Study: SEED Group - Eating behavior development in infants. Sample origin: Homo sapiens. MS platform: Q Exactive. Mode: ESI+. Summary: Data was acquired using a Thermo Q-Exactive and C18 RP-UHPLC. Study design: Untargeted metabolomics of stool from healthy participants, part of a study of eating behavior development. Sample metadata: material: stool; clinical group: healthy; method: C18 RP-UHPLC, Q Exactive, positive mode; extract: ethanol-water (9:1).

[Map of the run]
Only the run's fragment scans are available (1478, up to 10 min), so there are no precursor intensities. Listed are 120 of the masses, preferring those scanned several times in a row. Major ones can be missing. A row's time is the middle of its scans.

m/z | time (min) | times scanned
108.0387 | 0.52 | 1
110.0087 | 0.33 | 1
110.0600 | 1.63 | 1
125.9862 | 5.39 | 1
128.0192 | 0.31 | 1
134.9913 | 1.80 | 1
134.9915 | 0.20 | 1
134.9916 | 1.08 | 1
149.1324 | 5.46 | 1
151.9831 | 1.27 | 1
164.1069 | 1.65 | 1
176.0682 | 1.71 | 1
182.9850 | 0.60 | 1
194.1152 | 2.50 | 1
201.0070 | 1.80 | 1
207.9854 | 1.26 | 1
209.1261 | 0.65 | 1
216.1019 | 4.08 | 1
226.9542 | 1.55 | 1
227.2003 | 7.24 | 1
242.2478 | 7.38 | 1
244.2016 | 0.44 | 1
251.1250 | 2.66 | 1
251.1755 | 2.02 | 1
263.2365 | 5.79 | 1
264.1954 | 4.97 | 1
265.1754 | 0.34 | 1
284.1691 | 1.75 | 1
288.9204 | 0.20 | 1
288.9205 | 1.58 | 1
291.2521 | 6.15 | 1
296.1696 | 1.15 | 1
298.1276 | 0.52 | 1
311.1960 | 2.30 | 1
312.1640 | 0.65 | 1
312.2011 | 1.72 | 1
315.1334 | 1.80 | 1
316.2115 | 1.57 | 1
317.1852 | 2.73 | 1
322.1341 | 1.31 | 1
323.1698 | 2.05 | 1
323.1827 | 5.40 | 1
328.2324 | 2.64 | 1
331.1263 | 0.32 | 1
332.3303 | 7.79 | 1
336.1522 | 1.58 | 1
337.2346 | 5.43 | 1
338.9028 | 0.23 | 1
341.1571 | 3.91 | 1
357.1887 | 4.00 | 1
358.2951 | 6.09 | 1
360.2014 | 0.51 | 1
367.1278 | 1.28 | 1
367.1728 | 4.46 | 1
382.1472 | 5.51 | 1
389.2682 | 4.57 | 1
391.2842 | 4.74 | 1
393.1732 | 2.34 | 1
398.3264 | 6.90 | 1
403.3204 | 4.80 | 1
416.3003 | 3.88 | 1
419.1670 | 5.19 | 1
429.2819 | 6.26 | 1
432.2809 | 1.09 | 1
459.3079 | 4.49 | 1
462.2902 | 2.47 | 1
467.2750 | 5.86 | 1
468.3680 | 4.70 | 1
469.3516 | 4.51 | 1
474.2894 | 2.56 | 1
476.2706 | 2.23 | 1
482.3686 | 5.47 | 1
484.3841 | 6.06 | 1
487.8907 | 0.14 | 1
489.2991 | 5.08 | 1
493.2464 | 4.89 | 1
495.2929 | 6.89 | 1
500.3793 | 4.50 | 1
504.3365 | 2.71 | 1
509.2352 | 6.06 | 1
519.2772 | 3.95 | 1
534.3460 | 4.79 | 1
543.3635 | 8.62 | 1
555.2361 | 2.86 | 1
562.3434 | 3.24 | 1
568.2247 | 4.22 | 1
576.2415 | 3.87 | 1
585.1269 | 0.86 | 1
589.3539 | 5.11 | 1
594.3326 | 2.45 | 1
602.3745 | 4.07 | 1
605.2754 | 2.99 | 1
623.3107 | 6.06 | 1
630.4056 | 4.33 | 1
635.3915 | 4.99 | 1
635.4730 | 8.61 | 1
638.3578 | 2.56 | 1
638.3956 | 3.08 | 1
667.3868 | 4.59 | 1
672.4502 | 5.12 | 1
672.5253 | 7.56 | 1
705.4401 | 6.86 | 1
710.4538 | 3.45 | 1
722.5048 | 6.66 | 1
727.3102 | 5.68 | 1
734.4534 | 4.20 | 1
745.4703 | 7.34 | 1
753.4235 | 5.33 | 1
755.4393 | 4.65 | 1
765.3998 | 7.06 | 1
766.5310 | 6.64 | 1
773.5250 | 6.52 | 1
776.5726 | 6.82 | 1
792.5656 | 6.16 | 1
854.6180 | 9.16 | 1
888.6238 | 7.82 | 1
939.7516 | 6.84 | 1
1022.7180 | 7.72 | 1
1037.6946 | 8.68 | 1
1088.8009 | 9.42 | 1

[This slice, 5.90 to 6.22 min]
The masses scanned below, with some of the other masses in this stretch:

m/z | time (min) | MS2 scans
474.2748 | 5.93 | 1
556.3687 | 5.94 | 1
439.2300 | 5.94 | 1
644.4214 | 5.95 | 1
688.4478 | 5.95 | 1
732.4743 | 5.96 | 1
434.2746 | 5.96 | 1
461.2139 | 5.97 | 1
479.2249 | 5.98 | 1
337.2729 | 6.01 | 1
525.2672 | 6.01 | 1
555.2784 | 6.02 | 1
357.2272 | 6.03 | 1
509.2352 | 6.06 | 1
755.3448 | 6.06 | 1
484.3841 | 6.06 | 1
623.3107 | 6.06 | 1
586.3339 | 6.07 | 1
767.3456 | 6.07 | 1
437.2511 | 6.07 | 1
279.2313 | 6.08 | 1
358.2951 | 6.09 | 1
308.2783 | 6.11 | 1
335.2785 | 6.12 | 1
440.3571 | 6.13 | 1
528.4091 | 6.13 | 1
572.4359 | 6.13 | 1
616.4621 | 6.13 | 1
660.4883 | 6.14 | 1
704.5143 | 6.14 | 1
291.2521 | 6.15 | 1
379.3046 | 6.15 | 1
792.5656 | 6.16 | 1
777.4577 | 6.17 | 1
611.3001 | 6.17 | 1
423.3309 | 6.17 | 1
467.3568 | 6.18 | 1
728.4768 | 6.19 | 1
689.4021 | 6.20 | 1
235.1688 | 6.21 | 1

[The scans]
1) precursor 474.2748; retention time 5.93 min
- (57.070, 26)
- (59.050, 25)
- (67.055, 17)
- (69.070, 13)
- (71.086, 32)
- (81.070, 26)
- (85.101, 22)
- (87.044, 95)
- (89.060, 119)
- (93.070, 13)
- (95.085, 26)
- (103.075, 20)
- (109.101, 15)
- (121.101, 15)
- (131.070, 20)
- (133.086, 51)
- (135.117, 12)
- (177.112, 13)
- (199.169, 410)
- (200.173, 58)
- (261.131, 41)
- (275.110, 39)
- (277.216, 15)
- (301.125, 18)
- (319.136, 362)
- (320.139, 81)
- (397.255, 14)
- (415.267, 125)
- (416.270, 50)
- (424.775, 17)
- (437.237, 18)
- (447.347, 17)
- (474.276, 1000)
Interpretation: Ion C22H42NaO9+, likely [M+Na]+ of C22H42O9; structure open. The selected precursor is its M+1 isotope peak.

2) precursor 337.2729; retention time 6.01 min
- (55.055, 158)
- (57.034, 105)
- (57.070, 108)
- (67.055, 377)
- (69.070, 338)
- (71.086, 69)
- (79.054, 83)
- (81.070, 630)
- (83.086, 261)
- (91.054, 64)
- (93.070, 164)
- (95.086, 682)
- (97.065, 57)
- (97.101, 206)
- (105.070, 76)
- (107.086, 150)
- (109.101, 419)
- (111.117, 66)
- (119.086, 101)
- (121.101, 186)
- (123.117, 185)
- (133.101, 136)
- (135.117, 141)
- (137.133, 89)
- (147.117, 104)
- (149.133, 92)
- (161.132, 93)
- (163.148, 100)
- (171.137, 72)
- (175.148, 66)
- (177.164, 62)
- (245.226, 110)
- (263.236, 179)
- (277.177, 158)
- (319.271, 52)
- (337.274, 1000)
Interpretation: Fragment formulas: 95.086 C7H11+, 81.070 C6H9+. [M+H-H2O]+ of MG 18:2, C21H38O4.

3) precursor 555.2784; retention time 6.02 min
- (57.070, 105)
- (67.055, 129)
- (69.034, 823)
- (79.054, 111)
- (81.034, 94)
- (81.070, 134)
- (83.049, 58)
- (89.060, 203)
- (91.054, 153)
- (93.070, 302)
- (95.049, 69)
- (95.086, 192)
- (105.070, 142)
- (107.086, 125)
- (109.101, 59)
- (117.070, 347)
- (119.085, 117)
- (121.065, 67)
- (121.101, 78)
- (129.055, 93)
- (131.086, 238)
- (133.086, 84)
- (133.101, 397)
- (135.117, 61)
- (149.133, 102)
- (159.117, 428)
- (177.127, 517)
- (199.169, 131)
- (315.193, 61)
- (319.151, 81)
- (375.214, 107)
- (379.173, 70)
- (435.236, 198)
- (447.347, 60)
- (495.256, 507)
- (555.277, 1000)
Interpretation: Losses from the precursor: C2H4O2 to 495.256, C6H12O6 to 375.214. Best ion formula, uncertain: C26H44NaO11+. Another ion of the same compound would help confirm this.

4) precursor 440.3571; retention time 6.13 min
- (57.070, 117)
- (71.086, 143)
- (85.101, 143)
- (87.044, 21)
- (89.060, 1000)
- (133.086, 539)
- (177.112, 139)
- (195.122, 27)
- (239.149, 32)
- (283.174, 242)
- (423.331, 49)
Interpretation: Fragment formulas: 283.174 C12H27O7+, 89.060 C4H9O2+, 85.101 C6H13+. [M+NH4]+ of C22H46O7; a weak lead is CCCCCCCCCCOCCOCCOCCOCCOCCOCCO or something close to it. Class: Organooxygen compounds.

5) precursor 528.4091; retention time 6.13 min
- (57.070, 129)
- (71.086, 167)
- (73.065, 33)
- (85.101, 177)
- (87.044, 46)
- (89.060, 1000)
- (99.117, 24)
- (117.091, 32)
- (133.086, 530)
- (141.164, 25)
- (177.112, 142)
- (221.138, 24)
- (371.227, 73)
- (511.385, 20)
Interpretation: Fragments: 371.227 C16H35O9+, 177.112 C8H17O4+, 89.060 C4H9O2+, 85.101 C6H13+, 71.086 C5H11+, 57.070 C4H9+. [M+NH4]+ of C26H54O9; probably CCCCCCCCCCOCCOCCOCCOCCOCCOCCOCCOCCO or a near isomer. Class: Organooxygen compounds.

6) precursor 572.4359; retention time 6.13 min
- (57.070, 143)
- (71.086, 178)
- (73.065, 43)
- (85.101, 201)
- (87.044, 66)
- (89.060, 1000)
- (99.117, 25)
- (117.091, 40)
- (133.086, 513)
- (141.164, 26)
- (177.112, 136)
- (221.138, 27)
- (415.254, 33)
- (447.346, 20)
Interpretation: Fragment formulas: 177.112 C8H17O4+, 89.060 C4H9O2+, 87.044 C4H7O2+, 85.101 C6H13+, 71.086 C5H11+, 57.070 C4H9+. [M+NH4]+ of C28H58O10; a weak lead is CCCCCCCCCCOCCOCCOCCOCCOCCOCCOCCOCCOCCO or something close to it. Class: Organooxygen compounds.

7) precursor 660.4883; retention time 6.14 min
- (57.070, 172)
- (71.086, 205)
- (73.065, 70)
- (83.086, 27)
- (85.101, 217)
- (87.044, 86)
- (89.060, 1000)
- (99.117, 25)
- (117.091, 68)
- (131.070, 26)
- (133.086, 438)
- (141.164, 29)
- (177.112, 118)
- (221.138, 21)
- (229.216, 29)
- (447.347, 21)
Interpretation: [M+NH4]+ of C32H66O12; a weak lead is CCCCCCCCCCOCCOCCOCCOCCOCCOCCOCCOCCOCCOCCOCCO or something close to it. Class: Organooxygen compounds.

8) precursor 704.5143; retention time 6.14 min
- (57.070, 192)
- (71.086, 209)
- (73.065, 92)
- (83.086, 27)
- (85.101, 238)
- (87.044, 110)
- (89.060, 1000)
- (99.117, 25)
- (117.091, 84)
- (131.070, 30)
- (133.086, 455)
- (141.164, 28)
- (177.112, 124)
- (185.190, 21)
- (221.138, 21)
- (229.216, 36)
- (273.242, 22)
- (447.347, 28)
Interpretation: Assigned ions: 89.060 C4H9O2+, 85.101 C6H13+. [M+NH4]+ of C34H70O13; a weak lead is CCCCCCCCCCOCCOCCOCCOCCOCCOCCOCCOCCOCCOCCOCCOCCO or something close to it. Class: Organooxygen compounds.

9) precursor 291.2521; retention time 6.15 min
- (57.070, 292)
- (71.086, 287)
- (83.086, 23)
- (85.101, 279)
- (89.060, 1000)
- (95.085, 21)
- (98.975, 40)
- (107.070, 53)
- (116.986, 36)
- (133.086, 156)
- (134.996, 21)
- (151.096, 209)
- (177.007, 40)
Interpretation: Fragments: 71.086 C5H11+, 57.070 C4H9+. [M+H]+ of C16H34O4; a weak lead is 2-[2-(2-decoxyethoxy)ethoxy]ethanol, CCCCCCCCCCOCCOCCOCCO or something close to it. Class: Organooxygen compounds.

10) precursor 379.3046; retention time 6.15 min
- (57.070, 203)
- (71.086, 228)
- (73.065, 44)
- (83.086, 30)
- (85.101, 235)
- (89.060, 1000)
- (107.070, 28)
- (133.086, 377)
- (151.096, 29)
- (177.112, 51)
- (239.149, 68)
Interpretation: Fragments: 89.060 C4H9O2+, 85.101 C6H13+, 71.086 C5H11+, 57.070 C4H9+. [M+H]+ of C20H42O6; a weak lead is 2-[2-[2-[2-(2-decoxyethoxy)ethoxy]ethoxy]ethoxy]ethanol, CCCCCCCCCCOCCOCCOCCOCCOCCO or something close to it. Class: Organooxygen compounds.

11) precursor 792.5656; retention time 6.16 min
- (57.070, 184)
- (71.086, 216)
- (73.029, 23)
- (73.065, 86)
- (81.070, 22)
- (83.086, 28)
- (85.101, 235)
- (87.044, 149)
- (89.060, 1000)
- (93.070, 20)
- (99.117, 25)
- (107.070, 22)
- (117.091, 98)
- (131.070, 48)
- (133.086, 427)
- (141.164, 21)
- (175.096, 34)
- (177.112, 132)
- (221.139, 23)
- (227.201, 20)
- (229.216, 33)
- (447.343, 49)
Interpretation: Assigned ions: 177.112 C8H17O4+, 89.060 C4H9O2+, 87.044 C4H7O2+, 85.101 C6H13+, 71.086 C5H11+, 57.070 C4H9+. [M+NH4]+ of C38H78O15; probably CCCCCCCCCCOCCOCCOCCOCCOCCOCCOCCOCCOCCOCCOCCOCCOCCOCCO or a near isomer. Class: Organooxygen compounds.

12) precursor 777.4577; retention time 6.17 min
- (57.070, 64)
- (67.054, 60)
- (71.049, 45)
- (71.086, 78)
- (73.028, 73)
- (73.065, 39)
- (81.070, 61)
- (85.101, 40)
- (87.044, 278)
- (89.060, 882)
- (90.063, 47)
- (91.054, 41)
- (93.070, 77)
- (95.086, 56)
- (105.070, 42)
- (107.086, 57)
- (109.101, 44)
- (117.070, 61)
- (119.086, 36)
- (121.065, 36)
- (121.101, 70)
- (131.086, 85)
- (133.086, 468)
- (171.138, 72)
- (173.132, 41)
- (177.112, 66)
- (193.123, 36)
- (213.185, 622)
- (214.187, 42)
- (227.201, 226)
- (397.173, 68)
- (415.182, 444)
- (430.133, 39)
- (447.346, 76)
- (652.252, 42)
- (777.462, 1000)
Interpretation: Fragments with one fitting formula: 131.086 C10H11+, 93.070 C7H9+, 89.060 C4H9O2+, 87.044 C4H7O2+, 71.086 C5H11+.

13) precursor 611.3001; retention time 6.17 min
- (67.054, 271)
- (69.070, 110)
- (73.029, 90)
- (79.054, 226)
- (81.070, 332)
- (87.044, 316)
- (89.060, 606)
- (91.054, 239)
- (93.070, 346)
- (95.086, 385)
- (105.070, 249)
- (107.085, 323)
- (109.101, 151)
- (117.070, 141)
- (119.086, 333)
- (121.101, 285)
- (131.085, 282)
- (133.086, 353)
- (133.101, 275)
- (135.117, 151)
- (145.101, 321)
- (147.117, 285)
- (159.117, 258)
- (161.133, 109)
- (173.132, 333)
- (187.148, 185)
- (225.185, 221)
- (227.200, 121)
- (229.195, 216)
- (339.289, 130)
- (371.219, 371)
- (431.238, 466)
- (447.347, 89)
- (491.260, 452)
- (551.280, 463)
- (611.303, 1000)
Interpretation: Losses from the precursor: C2H4O2 to 551.280, C6H12O6 to 431.238. Fragments with one fitting formula: 173.132 C13H17+, 119.086 C9H11+, 95.086 C7H11+, 93.070 C7H9+, 89.060 C4H9O2+. Candidate ion formulas, none certain: C26H47N2O14+ 0.09.

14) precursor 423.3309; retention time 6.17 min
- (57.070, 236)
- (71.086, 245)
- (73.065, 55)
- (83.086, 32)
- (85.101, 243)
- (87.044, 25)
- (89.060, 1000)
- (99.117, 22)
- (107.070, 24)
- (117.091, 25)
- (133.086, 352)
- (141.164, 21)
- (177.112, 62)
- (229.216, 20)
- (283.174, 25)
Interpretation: Appears at about the same time as scan 4, and together they fit one molecule, C22H46O7, as [M+NH4]+ there and [M+H]+ here. Fragments: 89.060 C4H9O2+, 71.086 C5H11+. [M+H]+ of C22H46O7; a weak lead is CCCCCCCCCCOCCOCCOCCOCCOCCOCCO or something close to it. Class: Organooxygen compounds.

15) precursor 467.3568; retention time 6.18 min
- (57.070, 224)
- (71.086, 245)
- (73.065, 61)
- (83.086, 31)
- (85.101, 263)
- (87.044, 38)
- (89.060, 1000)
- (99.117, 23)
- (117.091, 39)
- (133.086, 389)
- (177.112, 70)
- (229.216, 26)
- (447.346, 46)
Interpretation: Fragment formulas: 89.060 C4H9O2+, 85.101 C6H13+. [M+H]+ of C24H50O8; a weak lead is CCCCCCCCCCOCCOCCOCCOCCOCCOCCOCCO or something close to it. Class: Organooxygen compounds.

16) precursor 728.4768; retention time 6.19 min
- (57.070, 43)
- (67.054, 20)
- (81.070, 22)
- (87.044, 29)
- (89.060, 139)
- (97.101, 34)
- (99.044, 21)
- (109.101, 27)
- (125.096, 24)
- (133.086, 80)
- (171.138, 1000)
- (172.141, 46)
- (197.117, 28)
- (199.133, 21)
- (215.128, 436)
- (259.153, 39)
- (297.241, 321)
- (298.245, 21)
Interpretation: Best ion formula, uncertain: C33H71NNaO14+. Another ion of the same compound would help confirm this.

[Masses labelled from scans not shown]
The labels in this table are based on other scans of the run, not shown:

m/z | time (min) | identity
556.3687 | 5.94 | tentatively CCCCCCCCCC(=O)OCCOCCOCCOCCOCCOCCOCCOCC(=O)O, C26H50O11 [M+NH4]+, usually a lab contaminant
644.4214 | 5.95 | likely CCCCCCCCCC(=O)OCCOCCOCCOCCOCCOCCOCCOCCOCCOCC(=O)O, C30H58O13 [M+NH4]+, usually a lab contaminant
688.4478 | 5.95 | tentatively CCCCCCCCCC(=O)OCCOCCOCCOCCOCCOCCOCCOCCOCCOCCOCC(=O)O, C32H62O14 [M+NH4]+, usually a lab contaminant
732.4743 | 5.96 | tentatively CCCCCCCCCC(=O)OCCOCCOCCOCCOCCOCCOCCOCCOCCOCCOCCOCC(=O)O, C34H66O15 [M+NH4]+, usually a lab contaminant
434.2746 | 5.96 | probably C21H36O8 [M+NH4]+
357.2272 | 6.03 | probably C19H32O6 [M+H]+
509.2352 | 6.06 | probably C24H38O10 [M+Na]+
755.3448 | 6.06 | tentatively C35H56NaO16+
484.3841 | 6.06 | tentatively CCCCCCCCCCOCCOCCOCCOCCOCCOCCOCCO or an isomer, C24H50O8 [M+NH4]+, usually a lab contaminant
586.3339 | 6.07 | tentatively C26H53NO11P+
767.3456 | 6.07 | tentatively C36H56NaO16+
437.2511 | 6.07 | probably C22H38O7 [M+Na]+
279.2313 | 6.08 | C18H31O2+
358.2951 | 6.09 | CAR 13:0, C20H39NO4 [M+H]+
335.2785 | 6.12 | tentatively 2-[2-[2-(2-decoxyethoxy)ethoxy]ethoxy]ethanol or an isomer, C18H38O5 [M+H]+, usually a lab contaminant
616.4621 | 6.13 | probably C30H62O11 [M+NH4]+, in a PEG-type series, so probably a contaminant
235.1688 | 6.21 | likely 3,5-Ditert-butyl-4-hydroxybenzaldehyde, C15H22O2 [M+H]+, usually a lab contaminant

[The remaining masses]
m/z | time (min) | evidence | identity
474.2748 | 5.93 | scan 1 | perhaps an isotope peak of C22H42NaO9+
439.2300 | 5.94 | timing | probably [M+Na]+ of the molecule that gives 434.2746 (C21H36O8)
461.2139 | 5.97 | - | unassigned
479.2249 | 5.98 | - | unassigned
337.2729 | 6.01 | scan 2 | MG 18:2, C21H38O4 [M+H-H2O]+
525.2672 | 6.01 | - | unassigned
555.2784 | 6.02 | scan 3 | tentatively C26H44NaO11+
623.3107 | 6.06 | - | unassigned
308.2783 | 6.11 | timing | probably [M+NH4]+ of the molecule that gives 291.2521 (tentatively 2-[2-(2-decoxyethoxy)ethoxy]ethanol or an isomer), usually a lab contaminant
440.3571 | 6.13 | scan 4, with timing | probably [M+NH4]+ of the molecule that gives 423.3309 (tentatively CCCCCCCCCCOCCOCCOCCOCCOCCOCCO or an isomer), usually a lab contaminant
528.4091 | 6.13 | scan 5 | likely CCCCCCCCCCOCCOCCOCCOCCOCCOCCOCCOCCO or an isomer, C26H54O9 [M+NH4]+, usually a lab contaminant
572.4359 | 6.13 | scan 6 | tentatively CCCCCCCCCCOCCOCCOCCOCCOCCOCCOCCOCCOCCO or an isomer, C28H58O10 [M+NH4]+, usually a lab contaminant
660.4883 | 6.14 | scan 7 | tentatively CCCCCCCCCCOCCOCCOCCOCCOCCOCCOCCOCCOCCOCCOCCO or an isomer, C32H66O12 [M+NH4]+, usually a lab contaminant
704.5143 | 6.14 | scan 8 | tentatively CCCCCCCCCCOCCOCCOCCOCCOCCOCCOCCOCCOCCOCCOCCOCCO or an isomer, C34H70O13 [M+NH4]+, usually a lab contaminant
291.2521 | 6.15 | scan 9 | tentatively 2-[2-(2-decoxyethoxy)ethoxy]ethanol or an isomer, C16H34O4 [M+H]+, usually a lab contaminant
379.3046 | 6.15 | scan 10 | tentatively 2-[2-[2-[2-(2-decoxyethoxy)ethoxy]ethoxy]ethoxy]ethanol or an isomer, C20H42O6 [M+H]+, usually a lab contaminant
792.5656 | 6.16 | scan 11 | likely CCCCCCCCCCOCCOCCOCCOCCOCCOCCOCCOCCOCCOCCOCCOCCOCCOCCO or an isomer, C38H78O15 [M+NH4]+, usually a lab contaminant
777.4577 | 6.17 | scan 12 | unassigned
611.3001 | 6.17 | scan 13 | unassigned
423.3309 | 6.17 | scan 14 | tentatively CCCCCCCCCCOCCOCCOCCOCCOCCOCCO or an isomer, C22H46O7 [M+H]+, usually a lab contaminant
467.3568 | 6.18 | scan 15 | tentatively CCCCCCCCCCOCCOCCOCCOCCOCCOCCOCCO or an isomer, C24H50O8 [M+H]+, usually a lab contaminant
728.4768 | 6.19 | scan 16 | tentatively C33H71NNaO14+
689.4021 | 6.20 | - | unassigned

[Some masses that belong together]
- At 5.96 min, 2 masses probably come from one molecule, C21H36O8: 434.2746 [M+NH4]+ and 439.2300 [M+Na]+.
- At 6.15 min, 2 masses probably come from one molecule, tentatively 2-[2-(2-decoxyethoxy)ethoxy]ethanol or an isomer (C16H34O4), usually a lab contaminant: 291.2521 [M+H]+ and 308.2783 [M+NH4]+.
- At 6.17 min, 2 masses probably come from one molecule, tentatively CCCCCCCCCCOCCOCCOCCOCCOCCOCCO or an isomer (C22H46O7), usually a lab contaminant: 423.3309 [M+H]+ and 440.3571 [M+NH4]+.